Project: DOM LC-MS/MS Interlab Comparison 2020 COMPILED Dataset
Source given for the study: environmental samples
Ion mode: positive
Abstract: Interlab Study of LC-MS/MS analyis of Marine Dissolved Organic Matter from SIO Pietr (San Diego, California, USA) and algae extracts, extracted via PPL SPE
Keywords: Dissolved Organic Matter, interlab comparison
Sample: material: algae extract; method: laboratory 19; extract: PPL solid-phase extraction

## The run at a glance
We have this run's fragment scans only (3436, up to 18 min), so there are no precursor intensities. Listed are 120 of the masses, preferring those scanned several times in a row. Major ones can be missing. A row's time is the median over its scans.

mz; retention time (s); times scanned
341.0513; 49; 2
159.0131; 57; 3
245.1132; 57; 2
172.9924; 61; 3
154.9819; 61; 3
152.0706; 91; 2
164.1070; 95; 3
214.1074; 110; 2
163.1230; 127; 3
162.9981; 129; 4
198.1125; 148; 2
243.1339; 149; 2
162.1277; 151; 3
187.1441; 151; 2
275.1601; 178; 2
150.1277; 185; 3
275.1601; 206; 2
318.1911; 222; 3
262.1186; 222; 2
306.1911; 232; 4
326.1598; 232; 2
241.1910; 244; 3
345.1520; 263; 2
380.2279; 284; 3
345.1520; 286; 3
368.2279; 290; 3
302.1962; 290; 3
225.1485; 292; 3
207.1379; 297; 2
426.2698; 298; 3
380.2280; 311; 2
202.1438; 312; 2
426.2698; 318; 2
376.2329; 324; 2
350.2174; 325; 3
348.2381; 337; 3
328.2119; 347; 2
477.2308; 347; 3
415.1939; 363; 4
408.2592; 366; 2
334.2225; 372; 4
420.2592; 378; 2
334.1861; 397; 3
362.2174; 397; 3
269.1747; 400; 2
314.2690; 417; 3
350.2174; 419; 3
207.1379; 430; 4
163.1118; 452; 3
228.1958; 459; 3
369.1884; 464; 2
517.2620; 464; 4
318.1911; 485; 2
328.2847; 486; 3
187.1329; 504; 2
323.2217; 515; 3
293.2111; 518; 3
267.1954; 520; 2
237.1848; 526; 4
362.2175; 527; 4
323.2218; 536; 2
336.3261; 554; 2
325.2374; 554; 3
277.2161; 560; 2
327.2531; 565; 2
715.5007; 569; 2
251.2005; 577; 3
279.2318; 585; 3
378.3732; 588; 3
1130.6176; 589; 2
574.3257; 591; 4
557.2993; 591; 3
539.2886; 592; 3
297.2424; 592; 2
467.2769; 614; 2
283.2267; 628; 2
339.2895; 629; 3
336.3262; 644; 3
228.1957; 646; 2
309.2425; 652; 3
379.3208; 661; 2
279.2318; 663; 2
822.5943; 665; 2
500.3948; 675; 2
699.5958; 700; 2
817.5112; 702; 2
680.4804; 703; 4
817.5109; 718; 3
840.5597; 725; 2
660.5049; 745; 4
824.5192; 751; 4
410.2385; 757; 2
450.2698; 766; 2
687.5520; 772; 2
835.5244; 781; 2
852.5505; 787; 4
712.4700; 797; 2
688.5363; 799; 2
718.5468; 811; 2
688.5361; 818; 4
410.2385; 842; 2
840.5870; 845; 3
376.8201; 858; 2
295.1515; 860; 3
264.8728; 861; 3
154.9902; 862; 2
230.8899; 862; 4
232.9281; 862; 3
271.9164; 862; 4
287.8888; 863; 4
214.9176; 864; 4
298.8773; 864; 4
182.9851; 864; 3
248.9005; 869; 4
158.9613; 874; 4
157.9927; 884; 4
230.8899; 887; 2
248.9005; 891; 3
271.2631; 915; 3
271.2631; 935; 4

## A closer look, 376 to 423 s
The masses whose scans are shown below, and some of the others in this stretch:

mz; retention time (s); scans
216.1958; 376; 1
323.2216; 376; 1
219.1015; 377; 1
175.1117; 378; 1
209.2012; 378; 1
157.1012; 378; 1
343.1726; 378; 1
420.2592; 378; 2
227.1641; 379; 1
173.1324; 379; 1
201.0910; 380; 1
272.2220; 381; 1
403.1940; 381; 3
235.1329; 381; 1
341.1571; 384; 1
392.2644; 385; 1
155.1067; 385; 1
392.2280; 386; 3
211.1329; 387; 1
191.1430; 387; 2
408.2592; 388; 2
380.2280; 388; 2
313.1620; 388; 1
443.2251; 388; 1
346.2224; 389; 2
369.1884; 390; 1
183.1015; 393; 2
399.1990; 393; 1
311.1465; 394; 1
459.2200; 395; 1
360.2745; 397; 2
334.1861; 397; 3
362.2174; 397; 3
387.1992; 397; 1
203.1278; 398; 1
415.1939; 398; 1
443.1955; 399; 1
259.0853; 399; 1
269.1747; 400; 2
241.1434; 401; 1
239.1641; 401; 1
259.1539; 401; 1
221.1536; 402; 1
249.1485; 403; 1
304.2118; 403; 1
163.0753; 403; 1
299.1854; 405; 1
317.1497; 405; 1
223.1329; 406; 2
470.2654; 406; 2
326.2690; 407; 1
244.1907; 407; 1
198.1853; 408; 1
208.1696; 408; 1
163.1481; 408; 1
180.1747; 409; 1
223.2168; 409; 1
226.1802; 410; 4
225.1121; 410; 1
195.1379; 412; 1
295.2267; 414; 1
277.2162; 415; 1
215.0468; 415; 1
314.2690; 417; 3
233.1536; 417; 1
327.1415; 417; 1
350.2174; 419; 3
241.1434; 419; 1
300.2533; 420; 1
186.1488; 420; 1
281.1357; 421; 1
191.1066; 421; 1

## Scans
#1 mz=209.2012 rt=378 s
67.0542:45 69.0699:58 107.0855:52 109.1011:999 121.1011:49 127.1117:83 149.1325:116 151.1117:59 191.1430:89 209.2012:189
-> Ion C13H25N2+, likely [M+H]+ of C13H24N2; structure open.
Chance of each structure for C13H24N2 [M+H]+:
- C=CCCC1CCCCCC1=NN(C)C, p=0.11
- [1-(2-cyclohexylideneethyl)pyrrolidin-2-yl]methanamine, NCC1CCCN1CC=C1CCCCC1, p=0.05
- something else, p=0.84
Annotated peaks:
- 209.2012: precursor
- 149.1325: C11H17+ (C2H8N2 lost)
- 109.1011: C8H13+
- 107.0855: C8H11+
- 69.0699: C5H9+
- 67.0542: C5H7+

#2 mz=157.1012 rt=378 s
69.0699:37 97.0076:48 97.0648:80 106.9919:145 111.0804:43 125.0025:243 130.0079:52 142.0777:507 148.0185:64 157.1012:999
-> Ion formula C12H13+; adduct and structure open. This scan alone may not settle the call.

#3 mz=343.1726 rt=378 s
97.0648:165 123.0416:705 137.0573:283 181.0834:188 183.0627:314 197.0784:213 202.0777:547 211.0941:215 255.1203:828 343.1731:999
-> Tentative composition C15H28NaO7+.
Annotated peaks:
- 343.1731: precursor
- 255.1203: C11H20NaO5+ (C4H8O2 lost)
- 211.0941: C9H16NaO4+
- 197.0784: C8H14NaO4+
- 183.0627: C7H12NaO4+
- 181.0834: C8H14NaO3+
- 137.0573: C6H10NaO2+
- 123.0416: C5H8NaO2+
- 97.0648: C6H9O+

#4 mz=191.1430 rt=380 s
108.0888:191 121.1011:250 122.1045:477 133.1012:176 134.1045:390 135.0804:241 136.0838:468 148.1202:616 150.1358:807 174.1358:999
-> Ion formula C13H19O+; adduct and structure open. This scan alone may not settle the call. Much of the strong signal is not assigned to this ion.

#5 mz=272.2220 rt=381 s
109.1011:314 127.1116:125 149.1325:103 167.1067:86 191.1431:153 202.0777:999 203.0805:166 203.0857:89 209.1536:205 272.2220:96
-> Tentative composition C15H30NO3+. Much of the strong signal is not assigned to this ion.

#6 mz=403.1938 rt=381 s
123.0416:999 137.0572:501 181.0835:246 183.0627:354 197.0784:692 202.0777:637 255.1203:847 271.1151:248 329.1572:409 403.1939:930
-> Tentative composition C17H32NaO9+.
Annotated peaks:
- 403.1939: precursor
- 329.1572: C14H26NaO7+ (C3H6O2 lost)
- 271.1151: C11H20NaO6+
- 255.1203: C11H20NaO5+
- 197.0784: C8H14NaO4+
- 183.0627: C7H12NaO4+
- 181.0835: C8H14NaO3+
- 137.0572: C6H10NaO2+
- 123.0416: C5H8NaO2+

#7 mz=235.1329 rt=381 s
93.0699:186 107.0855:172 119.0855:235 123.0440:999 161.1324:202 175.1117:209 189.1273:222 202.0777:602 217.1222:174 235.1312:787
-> Precursor loses H2O to 217.1222, CH2O2 to 189.1273, C2H4O2 to 175.1117, C2H2O3 to 161.1324. Low-mass fragments fit 161.1324 C12H17+, 123.0440 C7H7O2+, 119.0855 C9H11+, 107.0855 C8H11+, 93.0699 C7H9+.

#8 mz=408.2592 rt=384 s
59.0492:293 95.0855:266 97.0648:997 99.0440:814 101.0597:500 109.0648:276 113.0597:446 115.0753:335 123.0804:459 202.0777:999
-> Ion C19H38NO8+, likely [M+NH4]+ of C19H34O8; structure open.
Annotated peaks:
- 115.0753: C6H11O2+
- 113.0597: C6H9O2+
- 109.0648: C7H9O+
- 101.0597: C5H9O2+
- 99.0440: C5H7O2+
- 97.0648: C6H9O+
- 95.0855: C7H11+
- 59.0492: C3H7O+

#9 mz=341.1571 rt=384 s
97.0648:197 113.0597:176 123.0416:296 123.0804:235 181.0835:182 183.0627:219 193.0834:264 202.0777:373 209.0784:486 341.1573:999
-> Ion C15H26NaO7+, likely [M+Na]+ of C15H26O7; structure open.
Annotated peaks:
- 341.1573: precursor
- 209.0784: C9H14NaO4+
- 193.0834: C9H14NaO3+
- 183.0627: C7H12NaO4+
- 181.0835: C8H14NaO3+
- 123.0416: C5H8NaO2+
- 113.0597: C6H9O2+
- 97.0648: C6H9O+

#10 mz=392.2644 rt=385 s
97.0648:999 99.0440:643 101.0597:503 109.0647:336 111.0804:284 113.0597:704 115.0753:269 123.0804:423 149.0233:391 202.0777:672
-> Ion C19H38NO7+, likely [M+NH4]+ of C19H34O7; structure open.
Annotated peaks:
- 149.0233: C8H5O3+
- 115.0753: C6H11O2+
- 113.0597: C6H9O2+
- 111.0804: C7H11O+
- 109.0647: C7H9O+
- 101.0597: C5H9O2+
- 99.0440: C5H7O2+
- 97.0648: C6H9O+

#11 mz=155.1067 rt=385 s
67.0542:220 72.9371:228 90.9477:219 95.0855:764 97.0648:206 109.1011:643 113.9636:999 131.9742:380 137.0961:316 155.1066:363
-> Ion C9H15O2+, likely [M+H]+ of C9H14O2; structure open.
Chance of each structure for C9H14O2 [M+H]+:
- 4-Oxo-2-nonenal, CCCCCC(=O)C=CC=O, p=0.06
- 5-pentyl-3H-furan-2-one, CCCCCC1=CCC(=O)O1, p=0.06
- 2-propan-2-ylcyclohexane-1,4-dione, CC(C)C1CC(=O)CCC1=O, p=0.03
- something else, p=0.85
Annotated peaks:
- 155.1066: precursor
- 109.1011: C8H13+ (CH2O2 lost)
- 97.0648: C6H9O+ (C3H6O lost)
- 95.0855: C7H11+ (C2H4O2 lost)
- 67.0542: C5H7+ (C4H8O2 lost)

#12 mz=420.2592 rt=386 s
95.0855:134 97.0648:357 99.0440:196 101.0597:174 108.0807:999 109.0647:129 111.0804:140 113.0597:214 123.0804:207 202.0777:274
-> Tentative composition C20H38NO8+.
Annotated peaks:
- 113.0597: C6H9O2+
- 111.0804: C7H11O+
- 109.0647: C7H9O+
- 101.0597: C5H9O2+
- 99.0440: C5H7O2+
- 97.0648: C6H9O+
- 95.0855: C7H11+

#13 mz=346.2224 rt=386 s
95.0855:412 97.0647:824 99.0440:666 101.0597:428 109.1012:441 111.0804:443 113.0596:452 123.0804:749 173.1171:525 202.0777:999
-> Ion formula C17H32NO6+; adduct and structure open. This scan alone may not settle the call.
Annotated peaks:
- 173.1171: C9H17O3+
- 113.0596: C6H9O2+
- 111.0804: C7H11O+
- 109.1012: C8H13+
- 101.0597: C5H9O2+
- 99.0440: C5H7O2+
- 97.0647: C6H9O+
- 95.0855: C7H11+

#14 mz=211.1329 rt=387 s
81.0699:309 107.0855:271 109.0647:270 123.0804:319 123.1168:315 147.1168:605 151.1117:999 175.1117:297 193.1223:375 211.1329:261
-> Precursor loses H2O to 193.1223, 2 H2O to 175.1117, C2H4O2 to 151.1117, CH2O2 + H2O to 147.1168. Low-mass fragments fit 151.1117 C10H15O+, 147.1168 C11H15+, 109.0647 C7H9O+, 107.0855 C8H11+, 81.0699 C6H9+.

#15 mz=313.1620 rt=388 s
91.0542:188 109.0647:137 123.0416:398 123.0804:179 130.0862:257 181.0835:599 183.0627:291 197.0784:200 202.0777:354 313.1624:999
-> Low-mass fragments fit 130.0862 C6H12NO2+, 109.0647 C7H9O+, 91.0542 C7H7+. Possible markers: 91.0542 (benzyl or tropylium).

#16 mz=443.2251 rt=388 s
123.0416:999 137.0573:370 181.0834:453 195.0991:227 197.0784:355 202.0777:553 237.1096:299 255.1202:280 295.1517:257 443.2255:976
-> Ion C20H36NaO9+, likely [M+Na]+ of C20H36O9; structure open.
Annotated peaks:
- 443.2255: precursor
- 295.1517: C14H24NaO5+
- 255.1202: C11H20NaO5+
- 237.1096: C11H18NaO4+
- 197.0784: C8H14NaO4+
- 195.0991: C9H16NaO3+
- 181.0834: C8H14NaO3+
- 137.0573: C6H10NaO2+
- 123.0416: C5H8NaO2+

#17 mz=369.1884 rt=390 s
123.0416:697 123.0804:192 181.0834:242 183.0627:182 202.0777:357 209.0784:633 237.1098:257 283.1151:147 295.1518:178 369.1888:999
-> Tentative composition C17H30NaO7+.
Annotated peaks:
- 369.1888: precursor
- 295.1518: C14H24NaO5+ (C3H6O2 lost)
- 283.1151: C12H20NaO6+ (C5H10O lost)
- 237.1098: C11H18NaO4+
- 209.0784: C9H14NaO4+
- 183.0627: C7H12NaO4+
- 181.0834: C8H14NaO3+
- 123.0416: C5H8NaO2+

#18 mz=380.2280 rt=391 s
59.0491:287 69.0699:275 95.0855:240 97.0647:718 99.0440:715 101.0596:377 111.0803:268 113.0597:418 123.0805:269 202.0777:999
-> Ion C17H34NO8+, likely [M+NH4]+ of C17H30O8; structure open.
Annotated peaks:
- 113.0597: C6H9O2+
- 111.0803: C7H11O+
- 101.0596: C5H9O2+
- 99.0440: C5H7O2+
- 97.0647: C6H9O+
- 95.0855: C7H11+
- 69.0699: C5H9+
- 59.0491: C3H7O+

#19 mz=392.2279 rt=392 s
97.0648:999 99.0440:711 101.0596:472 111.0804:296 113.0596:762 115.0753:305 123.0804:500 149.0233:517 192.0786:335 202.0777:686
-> Ion C18H34NO8+, likely [M+NH4]+ of C18H30O8; structure open.
Annotated peaks:
- 192.0786: C11H12O3+•
- 149.0233: C8H5O3+
- 115.0753: C6H11O2+
- 113.0596: C6H9O2+
- 111.0804: C7H11O+
- 101.0596: C5H9O2+
- 99.0440: C5H7O2+
- 97.0648: C6H9O+

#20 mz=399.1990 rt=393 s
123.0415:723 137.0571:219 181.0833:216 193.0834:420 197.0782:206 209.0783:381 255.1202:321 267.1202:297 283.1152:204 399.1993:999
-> Ion C18H32NaO8+, likely [M+Na]+ of C18H32O8; structure open.
Annotated peaks:
- 399.1993: precursor
- 283.1152: C12H20NaO6+
- 267.1202: C12H20NaO5+
- 255.1202: C11H20NaO5+
- 209.0783: C9H14NaO4+
- 197.0782: C8H14NaO4+
- 193.0834: C9H14NaO3+
- 181.0833: C8H14NaO3+
- 137.0571: C6H10NaO2+
- 123.0415: C5H8NaO2+

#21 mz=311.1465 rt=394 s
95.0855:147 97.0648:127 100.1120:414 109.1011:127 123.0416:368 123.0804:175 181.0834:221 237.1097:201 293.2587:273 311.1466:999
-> Tentative composition C14H24NaO6+. Another ion of the same compound would help confirm this.
Annotated peaks:
- 311.1466: precursor
- 237.1097: C11H18NaO4+ (C3H6O2 lost)
- 181.0834: C8H14NaO3+
- 123.0416: C5H8NaO2+
- 109.1011: C8H13+
- 97.0648: C6H9O+
- 95.0855: C7H11+

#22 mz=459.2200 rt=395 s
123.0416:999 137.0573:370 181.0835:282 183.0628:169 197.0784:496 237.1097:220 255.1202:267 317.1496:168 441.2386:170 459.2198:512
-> Ion C20H36NaO10+, likely [M+Na]+ of C20H36O10; structure open.
Annotated peaks:
- 459.2198: precursor
- 255.1202: C11H20NaO5+
- 237.1097: C11H18NaO4+
- 197.0784: C8H14NaO4+
- 183.0628: C7H12NaO4+
- 181.0835: C8H14NaO3+
- 137.0573: C6H10NaO2+
- 123.0416: C5H8NaO2+

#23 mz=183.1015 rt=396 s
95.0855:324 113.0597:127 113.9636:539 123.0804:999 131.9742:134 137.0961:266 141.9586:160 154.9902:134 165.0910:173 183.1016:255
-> Ion C10H15O3+, likely [M+H]+ of C10H14O3; structure open.
Annotated peaks:
- 183.1016: precursor
- 165.0910: C10H13O2+ (H2O lost)
- 113.0597: C6H9O2+ (C4H6O lost)
- 95.0855: C7H11+ (C3H4O3 lost)

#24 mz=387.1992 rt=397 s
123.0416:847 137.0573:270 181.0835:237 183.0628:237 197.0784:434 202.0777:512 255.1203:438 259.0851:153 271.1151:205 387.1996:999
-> Ion C17H32NaO8+, likely [M+Na]+ of C17H32O8; structure open.
Annotated peaks:
- 387.1996: precursor
- 271.1151: C11H20NaO6+
- 255.1203: C11H20NaO5+
- 197.0784: C8H14NaO4+
- 183.0628: C7H12NaO4+
- 181.0835: C8H14NaO3+
- 137.0573: C6H10NaO2+
- 123.0416: C5H8NaO2+

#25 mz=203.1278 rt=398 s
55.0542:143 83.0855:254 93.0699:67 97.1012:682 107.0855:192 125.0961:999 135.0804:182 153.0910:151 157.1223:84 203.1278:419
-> Tentatively COC(=O)CCCCCCCC(=O)O (C10H18O4, [M+H]+).
Chance of each structure for C10H18O4 [M+H]+:
- COC(=O)CCCCCCCC(=O)O, p=0.66
- Sebacic acid, O=C(O)CCCCCCCCC(=O)O, p=0.09
- something else, p=0.25
Annotated peaks:
- 203.1278: precursor
- 157.1223: C9H17O2+ (CH2O2 lost)
- 153.0910: C9H13O2+
- 135.0804: C9H11O+
- 107.0855: C8H11+
- 97.1012: C7H13+
- 93.0699: C7H9+
- 83.0855: C6H11+
- 55.0542: C4H7+

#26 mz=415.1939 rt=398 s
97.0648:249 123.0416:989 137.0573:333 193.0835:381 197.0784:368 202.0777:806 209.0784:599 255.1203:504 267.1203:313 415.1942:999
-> Ion C18H32NaO9+, likely [M+Na]+ of C18H32O9; structure open.
Annotated peaks:
- 415.1942: precursor
- 267.1203: C12H20NaO5+
- 255.1203: C11H20NaO5+
- 209.0784: C9H14NaO4+
- 197.0784: C8H14NaO4+
- 193.0835: C9H14NaO3+
- 137.0573: C6H10NaO2+
- 123.0416: C5H8NaO2+
- 97.0648: C6H9O+

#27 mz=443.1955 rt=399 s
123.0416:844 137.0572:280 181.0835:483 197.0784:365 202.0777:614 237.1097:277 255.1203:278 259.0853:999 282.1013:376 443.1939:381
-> Unassigned.

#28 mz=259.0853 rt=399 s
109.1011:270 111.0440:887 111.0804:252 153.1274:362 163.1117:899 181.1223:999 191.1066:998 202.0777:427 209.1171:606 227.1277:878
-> Low-mass fragments fit 111.0804 C7H11O+, 111.0440 C6H7O2+, 109.1011 C8H13+.

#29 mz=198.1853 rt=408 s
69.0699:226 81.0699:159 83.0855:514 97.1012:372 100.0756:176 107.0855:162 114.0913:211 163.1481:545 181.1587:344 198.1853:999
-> Ion formula C12H24NO+; adduct and structure open.
Annotated peaks:
- 198.1853: precursor
- 181.1587: C12H21O+ (NH3 lost)
- 163.1481: C12H19+ (H2O + NH3 lost)
- 114.0913: C6H12NO+ (C6H12 lost)
- 107.0855: C8H11+
- 100.0756: C5H10NO+ (C7H14 lost)
- 97.1012: C7H13+
- 83.0855: C6H11+
- 81.0699: C6H9+
- 69.0699: C5H9+

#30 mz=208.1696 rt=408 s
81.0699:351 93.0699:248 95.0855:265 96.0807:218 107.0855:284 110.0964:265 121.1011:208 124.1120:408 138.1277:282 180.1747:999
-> Ion formula C13H22NO+; adduct and structure open.
Annotated peaks:
- 180.1747: C12H22N+ (CO lost)
- 138.1277: C9H16N+ (C4H6O lost)
- 124.1120: C8H14N+ (C5H8O lost)
- 110.0964: C7H12N+ (C6H10O lost)
- 107.0855: C8H11+
- 96.0807: C6H10N+
- 95.0855: C7H11+
- 93.0699: C7H9+
- 81.0699: C6H9+

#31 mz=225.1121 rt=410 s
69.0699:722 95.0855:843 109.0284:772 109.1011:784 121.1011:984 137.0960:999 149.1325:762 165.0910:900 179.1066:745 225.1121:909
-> Ion formula C12H17O4+; adduct and structure open.
Annotated peaks:
- 225.1121: precursor
- 179.1066: C11H15O2+ (CH2O2 lost)
- 165.0910: C10H13O2+ (C2H4O2 lost)
- 109.1011: C8H13+
- 109.0284: C6H5O2+
- 95.0855: C7H11+
- 69.0699: C5H9+

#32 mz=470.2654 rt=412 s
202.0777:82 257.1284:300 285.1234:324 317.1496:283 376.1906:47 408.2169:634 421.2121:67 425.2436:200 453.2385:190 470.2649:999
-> Ion formula C26H36N3O5+; adduct and structure open.
Annotated peaks:
- 470.2649: precursor
- 453.2385: C26H33N2O5+ (NH3 lost)
- 425.2436: C25H33N2O4+ (CH3NO lost)
- 421.2121: C25H29N2O4+
- 408.2169: C25H30NO4+ (CH6N2O lost)
- 376.1906: C24H26NO3+
- 317.1496: C17H21N2O4+
- 285.1234: C16H17N2O3+
- 257.1284: C15H17N2O2+

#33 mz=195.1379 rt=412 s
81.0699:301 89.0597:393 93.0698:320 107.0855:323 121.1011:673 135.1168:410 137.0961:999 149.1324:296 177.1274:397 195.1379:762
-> Ion formula C12H19O2+; adduct and structure open.
Annotated peaks:
- 195.1379: precursor
- 177.1274: C12H17O+ (H2O lost)
- 149.1324: C11H17+ (CH2O2 lost)
- 135.1168: C10H15+ (C2H4O2 lost)
- 107.0855: C8H11+ (C4H8O2 lost)
- 93.0698: C7H9+
- 81.0699: C6H9+

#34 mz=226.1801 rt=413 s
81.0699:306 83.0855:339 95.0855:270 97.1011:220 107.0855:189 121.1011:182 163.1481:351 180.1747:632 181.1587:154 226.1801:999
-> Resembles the [M+H-H2O]+ spectrum of FA 13:1;O2 (m/z 227.1642); the precursor differs by +HN -O. (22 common, 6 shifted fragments) Ion formula C13H24NO2+. Most simply O replaced by NH (such as acid to amide), position undetermined. The link is tentative.
Annotated peaks:
- 226.1801: precursor
- 181.1587: C12H21O+ (CH3NO lost)
- 180.1747: C12H22N+ (CH2O2 lost)
- 163.1481: C12H19+ (CH5NO2 lost)
- 107.0855: C8H11+
- 97.1011: C7H13+
- 95.0855: C7H11+
- 83.0855: C6H11+
- 81.0699: C6H9+

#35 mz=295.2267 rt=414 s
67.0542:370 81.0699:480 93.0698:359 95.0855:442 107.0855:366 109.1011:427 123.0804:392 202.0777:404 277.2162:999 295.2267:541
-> Ion formula C18H31O3+; adduct and structure open.
Annotated peaks:
- 295.2267: precursor
- 277.2162: C18H29O2+ (H2O lost)
- 109.1011: C8H13+
- 107.0855: C8H11+
- 95.0855: C7H11+
- 93.0698: C7H9+
- 81.0699: C6H9+
- 67.0542: C5H7+

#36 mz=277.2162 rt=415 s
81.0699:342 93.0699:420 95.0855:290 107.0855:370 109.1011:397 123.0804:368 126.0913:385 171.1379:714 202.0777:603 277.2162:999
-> Ion formula C18H29O2+; adduct and structure open.
Annotated peaks:
- 277.2162: precursor
- 171.1379: C10H19O2+
- 109.1011: C8H13+
- 107.0855: C8H11+
- 95.0855: C7H11+
- 93.0699: C7H9+
- 81.0699: C6H9+

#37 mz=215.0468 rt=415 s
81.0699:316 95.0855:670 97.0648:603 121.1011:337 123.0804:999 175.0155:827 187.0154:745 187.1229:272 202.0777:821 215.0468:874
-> Tentative composition C9H12O4P+. The call may need more than this one scan.
Annotated peaks:
- 215.0468: precursor
- 187.0154: C7H8O4P+ (C2H4 lost)
- 175.0155: C6H8O4P+ (C3H4 lost)
- 97.0648: C6H9O+
- 95.0855: C7H11+
- 81.0699: C6H9+

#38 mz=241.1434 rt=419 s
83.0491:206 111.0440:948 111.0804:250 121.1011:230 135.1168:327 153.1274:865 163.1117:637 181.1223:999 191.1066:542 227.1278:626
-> Ion C13H21O4+, likely [M+H]+ of C13H20O4; structure open.
Chance of each structure for C13H20O4 [M+H]+:
- methyl 7-(3-hydroxy-5-oxocyclopenten-1-yl)heptanoate, COC(=O)CCCCCCC1=CC(O)CC1=O, p=0.09
- methyl 7-(2,5-dioxocyclopentyl)heptanoate, COC(=O)CCCCCCC1C(=O)CCC1=O, p=0.09
- methyl 7-(2-methyl-5-oxo-2H-furan-4-yl)heptanoate, COC(=O)CCCCCCC1=CC(C)OC1=O, p=0.04
- methyl 7-(4-hydroxy-5-oxocyclopenten-1-yl)heptanoate, COC(=O)CCCCCCC1=CCC(O)C1=O, p=0.04
- something else, p=0.74
Annotated peaks:
- 227.1278: C12H19O4+ (CH2 lost)
- 191.1066: C12H15O2+
- 181.1223: C11H17O2+ (C2H4O2 lost)
- 163.1117: C11H15O+ (C2H6O3 lost)
- 153.1274: C10H17O+ (C3H4O3 lost)
- 135.1168: C10H15+
- 111.0804: C7H11O+
- 111.0440: C6H7O2+
- 83.0491: C5H7O+

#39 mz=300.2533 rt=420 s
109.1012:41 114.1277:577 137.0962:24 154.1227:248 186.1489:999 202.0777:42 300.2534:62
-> Tentative composition C17H34NO3+.
Annotated peaks:
- 300.2534: precursor
- 186.1489: C10H20NO2+
- 154.1227: C9H16NO+
- 114.1277: C7H16N+
- 109.1012: C8H13+

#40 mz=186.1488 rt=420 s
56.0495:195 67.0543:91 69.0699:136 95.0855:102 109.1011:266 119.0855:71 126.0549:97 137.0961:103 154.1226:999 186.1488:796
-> Ion C10H20NO2+, likely [M+H]+ of C10H19NO2; structure open.
Chance of each structure for C10H19NO2 [M+H]+:
- methyl 2-[1-(aminomethyl)cyclohexyl]acetate, COC(=O)CC1(CN)CCCCC1, p=0.45
- something else, p=0.55
Annotated peaks:
- 186.1488: precursor
- 154.1226: C9H16NO+ (CH4O lost)
- 119.0855: C9H11+
- 109.1011: C8H13+ (C2H7NO2 lost)
- 95.0855: C7H11+ (C3H9NO2 lost)
- 69.0699: C5H9+
- 67.0543: C5H7+
- 56.0495: C3H6N+

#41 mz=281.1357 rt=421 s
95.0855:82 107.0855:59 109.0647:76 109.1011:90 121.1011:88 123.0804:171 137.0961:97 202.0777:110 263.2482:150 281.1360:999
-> Ion formula C13H22NaO5+; adduct and structure open. Another ion of the same compound would help confirm this.
Annotated peaks:
- 281.1360: precursor
- 109.1011: C8H13+
- 109.0647: C7H9O+
- 107.0855: C8H11+
- 95.0855: C7H11+

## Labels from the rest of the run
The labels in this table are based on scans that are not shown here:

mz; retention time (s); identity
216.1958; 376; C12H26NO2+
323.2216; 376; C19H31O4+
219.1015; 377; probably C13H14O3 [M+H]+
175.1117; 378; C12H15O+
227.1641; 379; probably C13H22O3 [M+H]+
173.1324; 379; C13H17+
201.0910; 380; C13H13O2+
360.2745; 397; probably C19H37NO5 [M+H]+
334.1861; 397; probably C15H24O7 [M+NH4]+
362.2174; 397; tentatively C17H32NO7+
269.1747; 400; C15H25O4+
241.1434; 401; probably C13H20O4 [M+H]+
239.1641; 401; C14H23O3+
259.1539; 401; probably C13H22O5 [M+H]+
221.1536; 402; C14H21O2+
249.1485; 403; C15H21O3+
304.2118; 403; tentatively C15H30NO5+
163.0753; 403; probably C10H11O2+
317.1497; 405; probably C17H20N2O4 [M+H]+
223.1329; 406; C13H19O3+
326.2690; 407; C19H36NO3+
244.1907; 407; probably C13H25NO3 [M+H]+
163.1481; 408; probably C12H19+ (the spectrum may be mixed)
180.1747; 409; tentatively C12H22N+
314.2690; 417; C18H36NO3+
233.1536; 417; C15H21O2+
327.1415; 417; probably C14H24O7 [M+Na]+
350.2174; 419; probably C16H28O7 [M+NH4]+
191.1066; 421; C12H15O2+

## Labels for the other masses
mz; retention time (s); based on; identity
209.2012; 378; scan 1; probably C13H24N2 [M+H]+
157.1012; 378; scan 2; probably C12H13+
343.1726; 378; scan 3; tentatively C15H28NaO7+
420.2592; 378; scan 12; tentatively C20H38NO8+
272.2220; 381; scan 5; tentatively C15H30NO3+ (the spectrum may be mixed)
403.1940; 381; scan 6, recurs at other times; tentatively C17H32NaO9+ (perhaps background, or a peak's tail)
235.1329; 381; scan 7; unassigned
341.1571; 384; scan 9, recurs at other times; probably C15H26O7 [M+Na]+ (perhaps background, or a peak's tail)
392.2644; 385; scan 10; probably C19H34O7 [M+NH4]+
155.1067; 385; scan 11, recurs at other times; probably C9H14O2 [M+H]+ (perhaps background, or a peak's tail)
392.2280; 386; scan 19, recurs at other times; probably C18H30O8 [M+NH4]+ (perhaps background, or a peak's tail)
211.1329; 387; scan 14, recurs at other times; unassigned (perhaps background, or a peak's tail)
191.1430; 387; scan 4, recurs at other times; probably C13H19O+ (the spectrum may be mixed) (perhaps background, or a peak's tail)
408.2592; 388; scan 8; probably C19H34O8 [M+NH4]+
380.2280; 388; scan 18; probably C17H30O8 [M+NH4]+
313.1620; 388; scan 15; unassigned
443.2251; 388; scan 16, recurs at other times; probably C20H36O9 [M+Na]+ (perhaps background, or a peak's tail)
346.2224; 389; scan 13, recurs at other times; probably C17H32NO6+ (perhaps background, or a peak's tail)
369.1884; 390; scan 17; tentatively C17H30NaO7+
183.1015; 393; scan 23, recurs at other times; probably C10H14O3 [M+H]+ (perhaps background, or a peak's tail)
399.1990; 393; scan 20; probably C18H32O8 [M+Na]+
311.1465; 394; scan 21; tentatively C14H24NaO6+
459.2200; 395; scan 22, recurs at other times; probably C20H36O10 [M+Na]+ (perhaps background, or a peak's tail)
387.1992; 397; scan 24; probably C17H32O8 [M+Na]+
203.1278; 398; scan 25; tentatively COC(=O)CCCCCCCC(=O)O, C10H18O4 [M+H]+
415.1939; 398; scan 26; probably C18H32O9 [M+Na]+
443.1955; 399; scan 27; unassigned
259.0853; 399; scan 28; unassigned
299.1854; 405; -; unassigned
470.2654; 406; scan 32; C26H36N3O5+
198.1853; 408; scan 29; C12H24NO+
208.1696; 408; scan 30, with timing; probably [M+H-2H2O]+ of the molecule that gives 244.1907 (C13H25NO3)
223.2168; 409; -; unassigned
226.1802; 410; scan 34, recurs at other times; C13H24NO2+ (perhaps background, or a peak's tail)
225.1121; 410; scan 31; C12H17O4+
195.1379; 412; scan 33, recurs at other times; C12H19O2+ (perhaps background, or a peak's tail)
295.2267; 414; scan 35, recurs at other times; C18H31O3+ (perhaps background, or a peak's tail)
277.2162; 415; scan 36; C18H29O2+
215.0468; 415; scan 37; tentatively C9H12O4P+
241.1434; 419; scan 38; probably C13H20O4 [M+H]+
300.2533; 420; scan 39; tentatively C17H34NO3+
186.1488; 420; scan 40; probably C10H19NO2 [M+H]+
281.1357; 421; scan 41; probably C13H22NaO5+

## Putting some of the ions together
- At 407 s, 2 masses probably come from one molecule, C13H25NO3: 244.1907 [M+H]+ and 208.1696 [M+H-2H2O]+.